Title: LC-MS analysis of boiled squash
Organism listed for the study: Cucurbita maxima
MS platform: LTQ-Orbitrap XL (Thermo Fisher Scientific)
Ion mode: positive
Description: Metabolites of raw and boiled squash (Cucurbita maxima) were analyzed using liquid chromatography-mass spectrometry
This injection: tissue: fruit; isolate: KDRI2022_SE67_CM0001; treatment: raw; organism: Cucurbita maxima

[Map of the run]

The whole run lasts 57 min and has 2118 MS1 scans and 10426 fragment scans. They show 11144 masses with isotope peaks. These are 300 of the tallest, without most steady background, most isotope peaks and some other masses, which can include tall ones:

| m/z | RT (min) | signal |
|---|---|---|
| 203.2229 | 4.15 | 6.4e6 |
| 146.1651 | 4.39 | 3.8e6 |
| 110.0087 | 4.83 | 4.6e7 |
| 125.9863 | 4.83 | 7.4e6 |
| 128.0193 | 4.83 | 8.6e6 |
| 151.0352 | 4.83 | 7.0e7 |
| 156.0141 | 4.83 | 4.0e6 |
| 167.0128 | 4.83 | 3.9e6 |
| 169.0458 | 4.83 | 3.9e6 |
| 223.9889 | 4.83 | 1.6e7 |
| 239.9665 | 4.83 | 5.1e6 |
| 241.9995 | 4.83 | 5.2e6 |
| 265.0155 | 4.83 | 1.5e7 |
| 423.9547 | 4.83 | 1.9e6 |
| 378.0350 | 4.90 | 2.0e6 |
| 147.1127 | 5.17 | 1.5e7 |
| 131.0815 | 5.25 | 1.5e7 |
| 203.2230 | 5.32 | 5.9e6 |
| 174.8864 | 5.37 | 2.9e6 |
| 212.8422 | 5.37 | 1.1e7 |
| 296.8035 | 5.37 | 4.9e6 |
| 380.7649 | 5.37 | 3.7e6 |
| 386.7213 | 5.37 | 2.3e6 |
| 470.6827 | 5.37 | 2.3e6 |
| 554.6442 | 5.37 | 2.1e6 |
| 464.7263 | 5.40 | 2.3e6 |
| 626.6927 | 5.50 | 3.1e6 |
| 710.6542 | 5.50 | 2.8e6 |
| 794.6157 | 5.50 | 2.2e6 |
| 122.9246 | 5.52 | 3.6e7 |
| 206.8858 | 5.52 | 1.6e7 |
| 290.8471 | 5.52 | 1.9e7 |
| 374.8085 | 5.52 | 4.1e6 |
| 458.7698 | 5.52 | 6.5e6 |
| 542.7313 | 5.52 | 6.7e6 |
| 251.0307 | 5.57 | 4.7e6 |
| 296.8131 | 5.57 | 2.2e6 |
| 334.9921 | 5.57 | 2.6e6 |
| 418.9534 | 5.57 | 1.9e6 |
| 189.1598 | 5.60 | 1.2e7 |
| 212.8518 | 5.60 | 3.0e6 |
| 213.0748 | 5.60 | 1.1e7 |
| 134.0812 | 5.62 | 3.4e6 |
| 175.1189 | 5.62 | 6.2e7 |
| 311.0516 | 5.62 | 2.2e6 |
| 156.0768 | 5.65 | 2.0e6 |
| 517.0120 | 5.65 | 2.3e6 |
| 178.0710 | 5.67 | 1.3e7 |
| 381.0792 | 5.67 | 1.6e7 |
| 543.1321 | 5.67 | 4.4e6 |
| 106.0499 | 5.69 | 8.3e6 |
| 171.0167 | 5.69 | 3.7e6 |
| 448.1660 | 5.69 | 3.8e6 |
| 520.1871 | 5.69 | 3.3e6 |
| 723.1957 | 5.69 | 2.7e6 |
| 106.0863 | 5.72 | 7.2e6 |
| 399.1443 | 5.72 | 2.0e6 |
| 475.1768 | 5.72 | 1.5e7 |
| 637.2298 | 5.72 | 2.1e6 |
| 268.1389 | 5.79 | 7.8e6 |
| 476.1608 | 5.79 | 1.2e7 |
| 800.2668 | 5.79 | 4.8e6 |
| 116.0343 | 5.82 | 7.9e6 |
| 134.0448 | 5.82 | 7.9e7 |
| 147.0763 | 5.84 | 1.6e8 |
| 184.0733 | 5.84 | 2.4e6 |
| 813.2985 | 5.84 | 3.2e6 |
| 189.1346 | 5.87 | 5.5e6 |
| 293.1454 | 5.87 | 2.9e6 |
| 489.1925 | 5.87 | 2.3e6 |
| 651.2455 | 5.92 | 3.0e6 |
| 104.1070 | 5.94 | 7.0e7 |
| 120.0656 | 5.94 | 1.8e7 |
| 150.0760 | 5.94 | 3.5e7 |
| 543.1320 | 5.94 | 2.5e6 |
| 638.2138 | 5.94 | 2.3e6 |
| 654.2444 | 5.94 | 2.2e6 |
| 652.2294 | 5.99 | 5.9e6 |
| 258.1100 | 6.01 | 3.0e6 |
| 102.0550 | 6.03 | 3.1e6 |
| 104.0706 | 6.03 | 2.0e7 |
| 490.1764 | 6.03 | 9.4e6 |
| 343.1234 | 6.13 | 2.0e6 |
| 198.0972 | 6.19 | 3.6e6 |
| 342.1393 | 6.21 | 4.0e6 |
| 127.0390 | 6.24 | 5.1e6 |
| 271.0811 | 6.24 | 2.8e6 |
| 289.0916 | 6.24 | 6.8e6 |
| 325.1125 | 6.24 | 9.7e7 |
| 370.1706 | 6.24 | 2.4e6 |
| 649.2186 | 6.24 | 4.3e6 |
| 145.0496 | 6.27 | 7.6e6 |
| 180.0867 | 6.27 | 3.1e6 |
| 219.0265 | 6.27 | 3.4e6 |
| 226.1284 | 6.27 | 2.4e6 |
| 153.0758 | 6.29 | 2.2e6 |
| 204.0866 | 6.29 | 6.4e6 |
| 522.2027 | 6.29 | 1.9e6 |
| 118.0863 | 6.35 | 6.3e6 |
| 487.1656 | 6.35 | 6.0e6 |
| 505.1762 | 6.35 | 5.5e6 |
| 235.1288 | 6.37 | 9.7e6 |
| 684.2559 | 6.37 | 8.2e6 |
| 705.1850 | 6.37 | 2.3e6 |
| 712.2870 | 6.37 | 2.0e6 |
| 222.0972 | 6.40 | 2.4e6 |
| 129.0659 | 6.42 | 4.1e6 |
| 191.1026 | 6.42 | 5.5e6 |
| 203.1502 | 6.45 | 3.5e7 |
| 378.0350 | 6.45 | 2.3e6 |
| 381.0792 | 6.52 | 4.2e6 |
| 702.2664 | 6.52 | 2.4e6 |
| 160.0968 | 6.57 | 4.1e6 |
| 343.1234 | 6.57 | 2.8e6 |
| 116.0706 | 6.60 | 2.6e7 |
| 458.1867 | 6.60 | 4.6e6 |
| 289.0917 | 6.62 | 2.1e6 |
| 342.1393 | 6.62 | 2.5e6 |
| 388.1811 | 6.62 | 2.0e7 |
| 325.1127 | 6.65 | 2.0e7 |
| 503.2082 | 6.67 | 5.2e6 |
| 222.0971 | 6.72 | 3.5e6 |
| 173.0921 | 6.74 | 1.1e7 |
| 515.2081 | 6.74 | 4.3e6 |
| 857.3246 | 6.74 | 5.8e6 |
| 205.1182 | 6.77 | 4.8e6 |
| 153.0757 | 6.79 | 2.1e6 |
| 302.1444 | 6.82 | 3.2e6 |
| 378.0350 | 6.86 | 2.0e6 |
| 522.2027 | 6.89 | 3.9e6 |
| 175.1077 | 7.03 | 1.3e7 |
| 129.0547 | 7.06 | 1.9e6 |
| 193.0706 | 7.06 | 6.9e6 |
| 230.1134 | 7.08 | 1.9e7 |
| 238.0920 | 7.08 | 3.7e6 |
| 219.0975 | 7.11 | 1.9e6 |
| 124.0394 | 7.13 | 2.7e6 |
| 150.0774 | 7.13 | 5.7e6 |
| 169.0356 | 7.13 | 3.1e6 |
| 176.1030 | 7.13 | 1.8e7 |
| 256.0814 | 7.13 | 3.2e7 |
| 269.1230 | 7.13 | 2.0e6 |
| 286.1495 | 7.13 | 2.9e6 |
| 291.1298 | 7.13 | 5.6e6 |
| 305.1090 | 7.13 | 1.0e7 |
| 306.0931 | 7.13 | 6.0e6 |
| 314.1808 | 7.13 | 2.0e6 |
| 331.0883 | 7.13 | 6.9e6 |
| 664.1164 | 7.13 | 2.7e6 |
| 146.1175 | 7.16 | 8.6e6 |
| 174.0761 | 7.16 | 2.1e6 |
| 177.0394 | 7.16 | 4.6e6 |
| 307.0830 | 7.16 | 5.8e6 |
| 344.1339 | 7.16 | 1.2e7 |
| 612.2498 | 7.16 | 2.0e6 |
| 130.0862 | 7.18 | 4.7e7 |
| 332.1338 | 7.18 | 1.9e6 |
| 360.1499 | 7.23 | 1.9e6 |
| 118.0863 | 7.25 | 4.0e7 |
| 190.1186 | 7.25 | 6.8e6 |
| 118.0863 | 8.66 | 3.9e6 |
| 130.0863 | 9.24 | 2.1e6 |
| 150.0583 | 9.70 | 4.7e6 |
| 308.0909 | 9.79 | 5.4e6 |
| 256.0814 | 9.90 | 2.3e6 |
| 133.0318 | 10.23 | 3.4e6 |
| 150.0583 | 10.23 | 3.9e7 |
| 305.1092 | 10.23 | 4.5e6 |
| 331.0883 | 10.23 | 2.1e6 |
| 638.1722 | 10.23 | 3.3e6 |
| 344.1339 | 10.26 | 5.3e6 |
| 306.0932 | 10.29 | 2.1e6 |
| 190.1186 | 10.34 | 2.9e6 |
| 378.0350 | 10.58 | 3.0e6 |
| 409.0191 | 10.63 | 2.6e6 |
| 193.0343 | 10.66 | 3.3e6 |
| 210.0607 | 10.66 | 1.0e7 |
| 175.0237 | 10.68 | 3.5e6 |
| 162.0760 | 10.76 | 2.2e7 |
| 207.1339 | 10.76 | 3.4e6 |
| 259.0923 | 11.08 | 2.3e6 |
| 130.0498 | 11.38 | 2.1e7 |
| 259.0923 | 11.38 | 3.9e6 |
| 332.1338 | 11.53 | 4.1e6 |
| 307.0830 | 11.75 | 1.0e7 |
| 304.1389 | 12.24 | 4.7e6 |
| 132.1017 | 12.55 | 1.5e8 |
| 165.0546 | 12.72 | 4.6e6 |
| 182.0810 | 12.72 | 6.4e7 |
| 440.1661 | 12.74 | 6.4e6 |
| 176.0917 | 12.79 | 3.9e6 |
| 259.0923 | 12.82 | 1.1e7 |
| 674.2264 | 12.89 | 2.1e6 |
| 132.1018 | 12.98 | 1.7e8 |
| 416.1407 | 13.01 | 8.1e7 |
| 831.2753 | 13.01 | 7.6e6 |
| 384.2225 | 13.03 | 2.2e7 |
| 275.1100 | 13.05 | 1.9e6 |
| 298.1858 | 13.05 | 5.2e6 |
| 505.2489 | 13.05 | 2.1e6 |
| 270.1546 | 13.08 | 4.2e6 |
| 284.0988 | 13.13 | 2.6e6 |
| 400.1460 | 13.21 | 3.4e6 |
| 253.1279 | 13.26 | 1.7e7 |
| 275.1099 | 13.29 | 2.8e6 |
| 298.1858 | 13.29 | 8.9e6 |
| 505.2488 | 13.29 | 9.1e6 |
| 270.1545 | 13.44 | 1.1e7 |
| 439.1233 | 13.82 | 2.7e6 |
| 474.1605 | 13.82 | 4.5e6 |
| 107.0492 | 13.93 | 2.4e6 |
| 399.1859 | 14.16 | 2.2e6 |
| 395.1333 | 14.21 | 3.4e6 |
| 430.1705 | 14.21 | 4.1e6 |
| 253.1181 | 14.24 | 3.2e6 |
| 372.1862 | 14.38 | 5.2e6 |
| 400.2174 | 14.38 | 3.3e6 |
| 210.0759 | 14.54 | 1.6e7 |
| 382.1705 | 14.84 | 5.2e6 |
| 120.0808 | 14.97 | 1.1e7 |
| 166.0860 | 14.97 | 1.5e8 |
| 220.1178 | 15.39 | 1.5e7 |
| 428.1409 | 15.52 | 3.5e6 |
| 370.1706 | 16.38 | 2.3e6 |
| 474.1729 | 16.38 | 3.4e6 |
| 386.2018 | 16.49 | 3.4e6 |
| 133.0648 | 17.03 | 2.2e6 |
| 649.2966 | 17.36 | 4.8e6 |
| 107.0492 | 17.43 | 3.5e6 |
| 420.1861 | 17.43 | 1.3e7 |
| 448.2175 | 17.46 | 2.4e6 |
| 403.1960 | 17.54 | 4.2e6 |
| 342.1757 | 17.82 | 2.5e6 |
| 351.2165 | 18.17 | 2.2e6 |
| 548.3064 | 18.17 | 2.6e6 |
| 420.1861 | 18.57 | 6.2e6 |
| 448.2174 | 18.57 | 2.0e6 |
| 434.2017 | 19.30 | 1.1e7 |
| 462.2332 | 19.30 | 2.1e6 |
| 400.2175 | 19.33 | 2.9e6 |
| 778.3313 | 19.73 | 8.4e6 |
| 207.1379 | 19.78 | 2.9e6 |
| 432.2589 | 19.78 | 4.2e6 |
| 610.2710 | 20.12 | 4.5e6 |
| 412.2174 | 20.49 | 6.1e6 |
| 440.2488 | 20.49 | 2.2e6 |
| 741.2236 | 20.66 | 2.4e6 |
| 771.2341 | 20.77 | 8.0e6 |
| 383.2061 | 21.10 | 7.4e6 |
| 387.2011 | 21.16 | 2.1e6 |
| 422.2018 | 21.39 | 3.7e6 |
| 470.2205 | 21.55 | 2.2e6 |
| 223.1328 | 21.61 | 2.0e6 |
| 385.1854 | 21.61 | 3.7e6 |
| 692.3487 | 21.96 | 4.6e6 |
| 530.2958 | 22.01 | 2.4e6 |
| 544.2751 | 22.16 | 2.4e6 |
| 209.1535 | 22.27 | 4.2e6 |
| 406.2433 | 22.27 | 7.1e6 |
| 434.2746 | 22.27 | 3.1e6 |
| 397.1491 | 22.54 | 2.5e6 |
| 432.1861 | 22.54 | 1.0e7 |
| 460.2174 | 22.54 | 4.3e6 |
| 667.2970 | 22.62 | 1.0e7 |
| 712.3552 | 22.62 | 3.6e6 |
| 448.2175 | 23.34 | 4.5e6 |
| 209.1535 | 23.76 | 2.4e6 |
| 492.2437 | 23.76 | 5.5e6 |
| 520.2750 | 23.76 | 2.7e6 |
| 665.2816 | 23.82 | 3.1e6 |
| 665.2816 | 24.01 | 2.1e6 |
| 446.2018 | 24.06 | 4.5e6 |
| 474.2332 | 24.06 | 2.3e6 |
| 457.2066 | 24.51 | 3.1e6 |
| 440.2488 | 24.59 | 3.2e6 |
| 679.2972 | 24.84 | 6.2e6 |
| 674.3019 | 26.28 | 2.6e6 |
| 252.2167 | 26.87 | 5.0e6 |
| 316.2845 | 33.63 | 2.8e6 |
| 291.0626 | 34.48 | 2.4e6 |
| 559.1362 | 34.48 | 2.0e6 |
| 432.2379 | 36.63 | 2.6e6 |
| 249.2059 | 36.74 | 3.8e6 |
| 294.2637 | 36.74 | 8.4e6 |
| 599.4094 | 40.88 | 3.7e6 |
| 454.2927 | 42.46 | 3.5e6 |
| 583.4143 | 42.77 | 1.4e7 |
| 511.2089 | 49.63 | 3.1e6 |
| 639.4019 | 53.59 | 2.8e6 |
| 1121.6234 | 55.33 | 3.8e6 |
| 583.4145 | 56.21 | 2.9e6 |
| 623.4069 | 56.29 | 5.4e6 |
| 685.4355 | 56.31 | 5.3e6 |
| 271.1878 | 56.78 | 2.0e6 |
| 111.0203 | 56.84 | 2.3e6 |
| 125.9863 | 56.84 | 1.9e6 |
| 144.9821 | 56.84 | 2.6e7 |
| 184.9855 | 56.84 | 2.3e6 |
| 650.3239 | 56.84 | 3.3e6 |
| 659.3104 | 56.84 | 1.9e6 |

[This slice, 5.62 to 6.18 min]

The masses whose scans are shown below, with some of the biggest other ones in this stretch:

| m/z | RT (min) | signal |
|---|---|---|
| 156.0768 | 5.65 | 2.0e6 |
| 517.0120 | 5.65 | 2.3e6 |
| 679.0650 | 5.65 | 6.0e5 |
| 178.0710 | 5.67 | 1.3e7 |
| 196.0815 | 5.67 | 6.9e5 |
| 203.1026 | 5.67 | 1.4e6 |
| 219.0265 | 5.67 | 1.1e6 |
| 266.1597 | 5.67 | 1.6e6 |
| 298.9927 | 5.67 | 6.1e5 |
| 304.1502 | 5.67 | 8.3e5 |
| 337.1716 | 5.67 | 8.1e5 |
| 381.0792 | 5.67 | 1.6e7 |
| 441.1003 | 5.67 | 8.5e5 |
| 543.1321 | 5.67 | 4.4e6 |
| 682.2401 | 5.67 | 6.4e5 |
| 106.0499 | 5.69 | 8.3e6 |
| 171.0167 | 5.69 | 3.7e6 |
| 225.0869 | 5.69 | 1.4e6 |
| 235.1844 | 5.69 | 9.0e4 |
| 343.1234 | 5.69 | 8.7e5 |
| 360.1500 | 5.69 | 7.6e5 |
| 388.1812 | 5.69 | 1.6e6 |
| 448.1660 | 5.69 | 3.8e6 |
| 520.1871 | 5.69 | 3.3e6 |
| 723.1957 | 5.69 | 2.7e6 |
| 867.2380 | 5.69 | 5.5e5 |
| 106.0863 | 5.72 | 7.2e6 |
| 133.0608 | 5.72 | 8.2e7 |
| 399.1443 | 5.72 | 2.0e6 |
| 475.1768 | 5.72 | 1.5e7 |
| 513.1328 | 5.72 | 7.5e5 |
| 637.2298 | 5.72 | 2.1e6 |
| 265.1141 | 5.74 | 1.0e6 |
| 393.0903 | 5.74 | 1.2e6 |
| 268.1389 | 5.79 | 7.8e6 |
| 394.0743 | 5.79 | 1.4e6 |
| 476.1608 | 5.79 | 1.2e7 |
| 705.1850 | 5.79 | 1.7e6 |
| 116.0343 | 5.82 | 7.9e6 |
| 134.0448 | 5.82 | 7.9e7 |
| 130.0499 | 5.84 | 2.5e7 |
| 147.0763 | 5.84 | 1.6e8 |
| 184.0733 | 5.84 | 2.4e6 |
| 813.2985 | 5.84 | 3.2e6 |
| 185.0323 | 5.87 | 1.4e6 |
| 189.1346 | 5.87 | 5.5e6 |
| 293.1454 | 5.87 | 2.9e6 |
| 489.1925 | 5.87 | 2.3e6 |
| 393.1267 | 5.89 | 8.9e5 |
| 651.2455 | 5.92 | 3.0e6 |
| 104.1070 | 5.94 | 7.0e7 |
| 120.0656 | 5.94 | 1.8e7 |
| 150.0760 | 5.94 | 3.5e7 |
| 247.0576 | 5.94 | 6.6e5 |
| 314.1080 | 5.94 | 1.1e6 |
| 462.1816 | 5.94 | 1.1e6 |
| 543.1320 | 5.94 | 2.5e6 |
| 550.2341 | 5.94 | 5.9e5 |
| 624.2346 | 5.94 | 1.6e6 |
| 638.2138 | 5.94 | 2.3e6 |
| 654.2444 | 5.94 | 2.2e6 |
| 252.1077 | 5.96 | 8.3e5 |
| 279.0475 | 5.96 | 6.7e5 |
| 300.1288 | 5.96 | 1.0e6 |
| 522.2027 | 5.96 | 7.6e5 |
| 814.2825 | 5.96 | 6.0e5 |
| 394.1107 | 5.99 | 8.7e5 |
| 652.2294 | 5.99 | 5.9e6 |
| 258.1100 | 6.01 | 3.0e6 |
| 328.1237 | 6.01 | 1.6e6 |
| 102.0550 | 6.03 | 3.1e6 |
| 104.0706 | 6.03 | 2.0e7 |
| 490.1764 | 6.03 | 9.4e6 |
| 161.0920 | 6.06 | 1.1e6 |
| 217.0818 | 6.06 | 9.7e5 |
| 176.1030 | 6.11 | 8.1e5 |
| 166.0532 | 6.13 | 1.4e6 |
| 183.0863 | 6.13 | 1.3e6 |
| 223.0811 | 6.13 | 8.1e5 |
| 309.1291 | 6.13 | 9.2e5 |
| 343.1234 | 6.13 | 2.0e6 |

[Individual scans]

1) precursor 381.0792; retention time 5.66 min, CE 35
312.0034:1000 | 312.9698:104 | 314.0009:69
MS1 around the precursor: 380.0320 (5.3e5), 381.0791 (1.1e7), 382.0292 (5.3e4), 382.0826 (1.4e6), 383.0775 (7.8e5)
Likely inorganic or metal-containing ion. A better scan would help confirm this. Confidence 0.78.

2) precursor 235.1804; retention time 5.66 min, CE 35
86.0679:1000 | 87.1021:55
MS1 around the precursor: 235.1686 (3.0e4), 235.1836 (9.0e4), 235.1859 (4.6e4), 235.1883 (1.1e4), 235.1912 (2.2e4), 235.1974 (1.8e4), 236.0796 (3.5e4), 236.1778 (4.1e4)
Best ion formula, uncertain: C14H23N2O+. Some main peaks are unassigned, so the spectrum may be mixed.

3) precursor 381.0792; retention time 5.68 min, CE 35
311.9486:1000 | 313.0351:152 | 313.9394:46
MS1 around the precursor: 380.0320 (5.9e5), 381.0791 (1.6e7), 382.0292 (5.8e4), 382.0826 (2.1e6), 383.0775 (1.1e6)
Likely inorganic or metal-containing ion. Confidence 0.65.

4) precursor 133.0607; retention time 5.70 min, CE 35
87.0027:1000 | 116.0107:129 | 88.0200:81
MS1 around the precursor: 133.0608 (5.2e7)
Best ion formula, uncertain: C4H9N2O3+. A better scan would help confirm this. Some main peaks are unassigned, so the spectrum may be mixed.

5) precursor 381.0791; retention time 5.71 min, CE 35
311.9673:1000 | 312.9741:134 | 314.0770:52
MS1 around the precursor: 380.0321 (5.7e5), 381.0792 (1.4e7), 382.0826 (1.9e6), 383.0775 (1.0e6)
Likely inorganic or metal-containing ion. Confidence 0.65.

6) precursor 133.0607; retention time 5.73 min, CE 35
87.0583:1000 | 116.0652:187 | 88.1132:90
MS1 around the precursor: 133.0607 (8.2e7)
Best ion formula, uncertain: C4H9N2O3+.

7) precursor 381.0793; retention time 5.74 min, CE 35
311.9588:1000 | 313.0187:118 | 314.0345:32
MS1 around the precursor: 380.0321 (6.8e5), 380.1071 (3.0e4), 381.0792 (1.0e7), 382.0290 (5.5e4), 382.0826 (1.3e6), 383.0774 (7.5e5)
Likely inorganic or metal-containing ion. A better scan would help confirm this. Confidence 0.78.

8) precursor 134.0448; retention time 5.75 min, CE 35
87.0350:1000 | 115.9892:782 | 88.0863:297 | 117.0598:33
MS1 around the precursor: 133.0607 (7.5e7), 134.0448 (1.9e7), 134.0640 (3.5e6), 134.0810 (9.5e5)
Ion formula C4H8NO4+; adduct and structure open. A better scan would help confirm this. Some main peaks are unassigned, so the spectrum may be mixed.

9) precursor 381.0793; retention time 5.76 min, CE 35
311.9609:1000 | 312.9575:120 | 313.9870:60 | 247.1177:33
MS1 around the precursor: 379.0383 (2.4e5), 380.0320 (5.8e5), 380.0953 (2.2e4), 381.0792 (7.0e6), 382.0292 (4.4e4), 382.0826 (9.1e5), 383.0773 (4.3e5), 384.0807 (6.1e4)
Likely inorganic or metal-containing ion. Confidence 0.65.

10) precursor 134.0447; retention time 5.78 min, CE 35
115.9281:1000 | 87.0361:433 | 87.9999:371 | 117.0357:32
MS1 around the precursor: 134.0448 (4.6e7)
Best ion formula, uncertain: C4H8NO4+. A better scan would help confirm this. Some main peaks are unassigned, so the spectrum may be mixed.

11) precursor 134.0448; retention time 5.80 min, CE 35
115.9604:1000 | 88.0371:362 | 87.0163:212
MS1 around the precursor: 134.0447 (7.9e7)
Best ion formula, uncertain: C4H8NO4+. Some main peaks are unassigned, so the spectrum may be mixed.

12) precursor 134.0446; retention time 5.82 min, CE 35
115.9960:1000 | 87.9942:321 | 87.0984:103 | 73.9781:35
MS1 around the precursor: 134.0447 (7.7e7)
Ion formula C4H8NO4+; adduct and structure open. A better scan would help confirm this. Some main peaks are unassigned, so the spectrum may be mixed.

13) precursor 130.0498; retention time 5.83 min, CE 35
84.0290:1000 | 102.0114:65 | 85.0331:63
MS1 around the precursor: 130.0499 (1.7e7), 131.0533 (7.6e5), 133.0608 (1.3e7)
Best ion formula, uncertain: C5H8NO3+. A better scan would help confirm this. Some main peaks are unassigned, so the spectrum may be mixed.

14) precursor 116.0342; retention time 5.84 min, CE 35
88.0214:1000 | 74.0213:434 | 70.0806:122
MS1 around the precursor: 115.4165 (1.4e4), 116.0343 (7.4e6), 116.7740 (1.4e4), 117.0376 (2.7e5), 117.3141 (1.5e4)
Best ion formula, uncertain: C4H6NO3+. This ion alone may not settle the call. Some main peaks are unassigned, so the spectrum may be mixed.

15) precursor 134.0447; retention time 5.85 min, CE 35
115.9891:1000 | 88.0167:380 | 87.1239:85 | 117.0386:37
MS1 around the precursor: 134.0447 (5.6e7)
Ion formula C4H8NO4+; adduct and structure open. A better scan would help confirm this. Some main peaks are unassigned, so the spectrum may be mixed.

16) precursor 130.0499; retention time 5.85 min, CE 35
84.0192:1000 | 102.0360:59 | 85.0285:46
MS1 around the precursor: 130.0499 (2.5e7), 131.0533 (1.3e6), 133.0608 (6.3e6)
Best ion formula, uncertain: C5H8NO3+. Confidence 0.69.
Annotated peaks: 85.0285 C4H5O2+ (CH3NO lost)

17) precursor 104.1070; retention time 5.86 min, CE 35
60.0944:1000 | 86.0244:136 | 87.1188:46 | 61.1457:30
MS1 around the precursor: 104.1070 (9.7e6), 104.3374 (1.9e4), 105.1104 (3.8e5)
Best ion formula, uncertain: C5H14NO+. A better scan would help confirm this.

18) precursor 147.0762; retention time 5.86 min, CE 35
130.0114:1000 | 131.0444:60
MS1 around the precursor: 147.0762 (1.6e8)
Best ion formula, uncertain: C5H11N2O3+. This ion alone may not settle the call. Some main peaks are unassigned, so the spectrum may be mixed.

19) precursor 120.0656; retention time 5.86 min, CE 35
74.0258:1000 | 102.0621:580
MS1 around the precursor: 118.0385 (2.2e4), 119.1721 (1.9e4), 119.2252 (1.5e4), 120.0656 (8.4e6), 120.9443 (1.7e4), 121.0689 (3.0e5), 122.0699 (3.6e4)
Ion formula C4H10NO3+; adduct and structure open. A better scan would help confirm this. Some main peaks are unassigned, so the spectrum may be mixed.

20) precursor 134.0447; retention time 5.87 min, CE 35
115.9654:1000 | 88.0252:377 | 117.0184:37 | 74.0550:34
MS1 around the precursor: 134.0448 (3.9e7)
Best ion formula, uncertain: C4H8NO4+. A better scan would help confirm this. Some main peaks are unassigned, so the spectrum may be mixed.

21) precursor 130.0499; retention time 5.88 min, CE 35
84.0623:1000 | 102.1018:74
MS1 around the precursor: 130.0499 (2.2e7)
Ion formula C5H8NO3+; adduct and structure open. A better scan would help confirm this. Some main peaks are unassigned, so the spectrum may be mixed.

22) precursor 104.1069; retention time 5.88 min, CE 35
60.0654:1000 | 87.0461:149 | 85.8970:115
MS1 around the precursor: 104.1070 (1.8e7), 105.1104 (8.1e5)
Best ion formula, uncertain: C5H14NO+. A better scan would help confirm this. Some main peaks are unassigned, so the spectrum may be mixed.

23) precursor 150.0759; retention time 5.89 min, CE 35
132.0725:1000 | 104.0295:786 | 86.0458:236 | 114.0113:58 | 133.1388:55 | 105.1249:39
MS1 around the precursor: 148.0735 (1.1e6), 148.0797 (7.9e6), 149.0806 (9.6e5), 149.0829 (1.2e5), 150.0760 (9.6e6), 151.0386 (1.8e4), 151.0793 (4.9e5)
Ion formula C5H12NO4+; adduct and structure open. A better scan would help confirm this. Some main peaks are unassigned, so the spectrum may be mixed.

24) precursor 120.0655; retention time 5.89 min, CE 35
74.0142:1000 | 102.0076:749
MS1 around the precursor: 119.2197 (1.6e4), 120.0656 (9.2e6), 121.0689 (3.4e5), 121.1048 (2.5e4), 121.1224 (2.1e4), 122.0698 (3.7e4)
Best ion formula, uncertain: C4H10NO3+. Some main peaks are unassigned, so the spectrum may be mixed.

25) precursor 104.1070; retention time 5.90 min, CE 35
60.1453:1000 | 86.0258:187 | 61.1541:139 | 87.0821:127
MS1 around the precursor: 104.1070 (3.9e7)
Best ion formula, uncertain: C5H14NO+. A better scan would help confirm this. Some main peaks are unassigned, so the spectrum may be mixed.

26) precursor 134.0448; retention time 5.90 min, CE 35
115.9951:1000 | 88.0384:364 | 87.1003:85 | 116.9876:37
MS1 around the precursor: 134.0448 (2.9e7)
Best ion formula, uncertain: C4H8NO4+. Some main peaks are unassigned, so the spectrum may be mixed.

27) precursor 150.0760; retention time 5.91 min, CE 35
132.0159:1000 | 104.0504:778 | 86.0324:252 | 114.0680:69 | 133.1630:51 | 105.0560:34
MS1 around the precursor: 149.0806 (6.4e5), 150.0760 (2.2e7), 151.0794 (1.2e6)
Ion formula C5H12NO4+; adduct and structure open. A better scan would help confirm this. Some main peaks are unassigned, so the spectrum may be mixed.

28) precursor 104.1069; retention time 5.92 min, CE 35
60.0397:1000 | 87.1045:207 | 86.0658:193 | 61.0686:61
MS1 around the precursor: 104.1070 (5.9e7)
Best ion formula, uncertain: C5H14NO+. A better scan would help confirm this. Some main peaks are unassigned, so the spectrum may be mixed.

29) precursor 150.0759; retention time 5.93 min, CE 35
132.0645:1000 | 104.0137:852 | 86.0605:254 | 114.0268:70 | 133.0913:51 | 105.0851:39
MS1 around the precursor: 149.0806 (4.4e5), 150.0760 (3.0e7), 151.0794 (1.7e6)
Ion formula C5H12NO4+; adduct and structure open. Confidence 0.95.
Chance of each structure for C5H11NO4 [M+H]+: 4-amino-4-deoxy-arabinopyranose, NC1COC(O)C(O)C1O, p=0.25; not listed, p=0.75
Annotated peaks: 86.0605 C4H8NO+ (CH2O2 + H2O lost); 132.0645 C5H10NO3+ (H2O lost)

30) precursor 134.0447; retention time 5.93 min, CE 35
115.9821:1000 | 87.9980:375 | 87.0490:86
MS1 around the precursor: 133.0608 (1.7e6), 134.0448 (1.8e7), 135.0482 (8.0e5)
Best ion formula, uncertain: C4H8NO4+. A better scan would help confirm this. Some main peaks are unassigned, so the spectrum may be mixed.

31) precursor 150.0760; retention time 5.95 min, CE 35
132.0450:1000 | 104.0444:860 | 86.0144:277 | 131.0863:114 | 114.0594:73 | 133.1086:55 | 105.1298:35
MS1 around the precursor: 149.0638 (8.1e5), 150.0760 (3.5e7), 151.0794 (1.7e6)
Ion formula C5H12NO4+; adduct and structure open. A better scan would help confirm this. Some main peaks are unassigned, so the spectrum may be mixed.

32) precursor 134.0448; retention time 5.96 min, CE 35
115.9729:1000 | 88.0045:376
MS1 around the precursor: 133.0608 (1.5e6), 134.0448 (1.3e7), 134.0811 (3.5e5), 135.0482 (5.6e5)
Best ion formula, uncertain: C4H8NO4+. A better scan would help confirm this. Some main peaks are unassigned, so the spectrum may be mixed.

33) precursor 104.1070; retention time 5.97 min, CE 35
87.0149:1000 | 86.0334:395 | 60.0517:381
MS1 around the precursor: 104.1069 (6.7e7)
Best ion formula, uncertain: C5H14NO+. A better scan would help confirm this. Some main peaks are unassigned, so the spectrum may be mixed.

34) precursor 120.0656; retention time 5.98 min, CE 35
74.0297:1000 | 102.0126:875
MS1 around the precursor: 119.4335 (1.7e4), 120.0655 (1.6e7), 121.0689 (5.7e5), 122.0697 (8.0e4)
Best ion formula, uncertain: C4H10NO3+. A better scan would help confirm this. Some main peaks are unassigned, so the spectrum may be mixed.

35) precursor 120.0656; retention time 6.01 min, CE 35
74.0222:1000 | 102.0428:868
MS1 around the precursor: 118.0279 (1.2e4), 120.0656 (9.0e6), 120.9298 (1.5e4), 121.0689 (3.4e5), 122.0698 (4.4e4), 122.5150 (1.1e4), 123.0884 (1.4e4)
Best ion formula, uncertain: C4H10NO3+. Confidence 0.66.
Chance of each structure for C4H9NO3 [M+H]+: Homoserine, NC(CCO)C(=O)O, p=0.18; threonine, CC(O)C(N)C(=O)O, p=0.08; not listed, p=0.74
Annotated peaks: 74.0222 C2H4NO2+ (C2H6O lost)

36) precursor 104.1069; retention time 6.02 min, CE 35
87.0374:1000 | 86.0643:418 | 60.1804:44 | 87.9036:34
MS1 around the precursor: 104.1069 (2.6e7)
Best ion formula, uncertain: C5H14NO+. A better scan would help confirm this. Some main peaks are unassigned, so the spectrum may be mixed.

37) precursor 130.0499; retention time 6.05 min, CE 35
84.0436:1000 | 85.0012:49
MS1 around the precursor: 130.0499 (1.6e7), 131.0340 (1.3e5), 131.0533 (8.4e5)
Ion formula C5H8NO3+; adduct and structure open. Confidence 1.00.
Chance of each structure for C5H7NO3 [M+H]+: Pyroglutamic acid, O=C1CCC(C(=O)O)N1, p=0.25; not listed, p=0.75
Annotated peaks: 84.0436 C4H6NO+ (CH2O2 lost)

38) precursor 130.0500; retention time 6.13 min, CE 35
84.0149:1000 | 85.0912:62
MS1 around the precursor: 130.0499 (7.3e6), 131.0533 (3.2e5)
Ion formula C5H8NO3+; adduct and structure open. This ion alone may not settle the call. Some main peaks are unassigned, so the spectrum may be mixed.

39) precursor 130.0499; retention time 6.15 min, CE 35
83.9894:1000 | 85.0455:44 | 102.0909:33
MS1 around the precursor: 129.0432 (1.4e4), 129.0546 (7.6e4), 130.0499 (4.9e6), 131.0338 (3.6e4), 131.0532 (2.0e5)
Ion formula C5H8NO3+; adduct and structure open. This ion alone may not settle the call. Some main peaks are unassigned, so the spectrum may be mixed.

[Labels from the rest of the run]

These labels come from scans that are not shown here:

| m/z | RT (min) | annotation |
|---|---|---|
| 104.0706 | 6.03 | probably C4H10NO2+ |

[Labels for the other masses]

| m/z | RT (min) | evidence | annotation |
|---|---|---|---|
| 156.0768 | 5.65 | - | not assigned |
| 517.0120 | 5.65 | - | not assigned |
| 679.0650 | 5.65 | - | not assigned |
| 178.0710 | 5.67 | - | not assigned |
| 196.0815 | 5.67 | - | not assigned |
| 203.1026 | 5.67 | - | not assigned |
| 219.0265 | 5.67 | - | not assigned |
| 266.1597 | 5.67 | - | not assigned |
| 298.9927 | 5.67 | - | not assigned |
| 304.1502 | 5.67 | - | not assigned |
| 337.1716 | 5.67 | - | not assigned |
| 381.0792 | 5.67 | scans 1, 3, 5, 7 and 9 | probably an inorganic or metal-containing ion |
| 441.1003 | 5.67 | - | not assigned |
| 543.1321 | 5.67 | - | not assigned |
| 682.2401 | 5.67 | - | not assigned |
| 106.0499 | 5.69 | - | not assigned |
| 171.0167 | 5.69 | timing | probably [M+K]+ of the molecule that gives 133.0608 (tentatively C4H8N2O3) |
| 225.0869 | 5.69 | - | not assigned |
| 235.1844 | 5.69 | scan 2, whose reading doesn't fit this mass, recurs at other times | not assigned (perhaps background, or a peak's tail) |
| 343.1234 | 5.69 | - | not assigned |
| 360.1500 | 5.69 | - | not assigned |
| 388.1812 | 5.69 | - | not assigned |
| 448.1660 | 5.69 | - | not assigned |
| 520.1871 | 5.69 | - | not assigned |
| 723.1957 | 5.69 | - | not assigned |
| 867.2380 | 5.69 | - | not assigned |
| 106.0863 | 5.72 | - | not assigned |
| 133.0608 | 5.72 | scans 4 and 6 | tentatively C4H9N2O3+ (the spectrum may be mixed), which with 171.0167 and 265.1141 fits [M+H]+ of C4H8N2O3 |
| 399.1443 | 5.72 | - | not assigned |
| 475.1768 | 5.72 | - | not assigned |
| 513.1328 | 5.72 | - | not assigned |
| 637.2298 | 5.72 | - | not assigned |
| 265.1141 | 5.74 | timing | probably [2M+H]+ of the molecule that gives 133.0608 (tentatively C4H8N2O3) |
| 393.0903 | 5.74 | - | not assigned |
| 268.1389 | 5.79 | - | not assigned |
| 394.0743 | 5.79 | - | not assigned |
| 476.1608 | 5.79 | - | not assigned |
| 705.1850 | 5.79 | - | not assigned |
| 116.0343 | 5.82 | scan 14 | tentatively C4H6NO3+ (the spectrum may be mixed) |
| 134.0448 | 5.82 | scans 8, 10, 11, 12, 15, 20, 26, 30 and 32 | probably C4H8NO4+ (the spectrum may be mixed) |
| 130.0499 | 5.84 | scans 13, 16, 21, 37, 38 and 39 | tentatively C5H8NO3+ (the spectrum may be mixed) |
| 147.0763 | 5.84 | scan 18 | tentatively C5H11N2O3+ (the spectrum may be mixed), which with 185.0323 and 293.1454 fits [M+H]+ of C5H10N2O3 |
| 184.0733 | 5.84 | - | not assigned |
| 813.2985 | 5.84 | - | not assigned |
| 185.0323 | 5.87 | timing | probably [M+K]+ of the molecule that gives 147.0763 (tentatively C5H10N2O3) |
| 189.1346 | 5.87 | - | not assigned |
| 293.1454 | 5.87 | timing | probably [2M+H]+ of the molecule that gives 147.0763 (tentatively C5H10N2O3) |
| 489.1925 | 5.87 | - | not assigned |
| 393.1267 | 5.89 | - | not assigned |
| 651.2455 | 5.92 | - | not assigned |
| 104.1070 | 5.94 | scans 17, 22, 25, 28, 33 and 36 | tentatively C5H14NO+ |
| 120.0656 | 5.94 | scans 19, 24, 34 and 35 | probably C4H10NO3+ (the spectrum may be mixed) |
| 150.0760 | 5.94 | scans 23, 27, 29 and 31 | probably C5H12NO4+ (the spectrum may be mixed) |
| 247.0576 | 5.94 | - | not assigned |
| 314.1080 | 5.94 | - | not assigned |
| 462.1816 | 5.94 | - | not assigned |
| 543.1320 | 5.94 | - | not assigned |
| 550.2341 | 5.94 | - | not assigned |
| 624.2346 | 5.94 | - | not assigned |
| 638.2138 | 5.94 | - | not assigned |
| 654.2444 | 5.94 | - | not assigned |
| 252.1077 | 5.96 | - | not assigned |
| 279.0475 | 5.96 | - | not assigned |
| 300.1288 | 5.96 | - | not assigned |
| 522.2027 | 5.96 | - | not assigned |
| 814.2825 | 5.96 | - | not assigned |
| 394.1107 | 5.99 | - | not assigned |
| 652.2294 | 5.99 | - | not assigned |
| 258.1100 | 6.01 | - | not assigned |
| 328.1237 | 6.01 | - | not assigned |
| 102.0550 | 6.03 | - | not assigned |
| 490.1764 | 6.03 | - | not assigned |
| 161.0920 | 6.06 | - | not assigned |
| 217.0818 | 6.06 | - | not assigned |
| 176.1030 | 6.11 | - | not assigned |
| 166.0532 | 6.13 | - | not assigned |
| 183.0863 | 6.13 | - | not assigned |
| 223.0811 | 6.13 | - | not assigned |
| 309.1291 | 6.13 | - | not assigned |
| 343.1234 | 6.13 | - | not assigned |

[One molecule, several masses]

- At 5.72 min, 3 masses probably come from one molecule, C4H8N2O3: 133.0608 [M+H]+, 171.0167 [M+K]+ and 265.1141 [2M+H]+.
- At 5.84 min, 3 masses probably come from one molecule, C5H10N2O3: 147.0763 [M+H]+, 185.0323 [M+K]+ and 293.1454 [2M+H]+.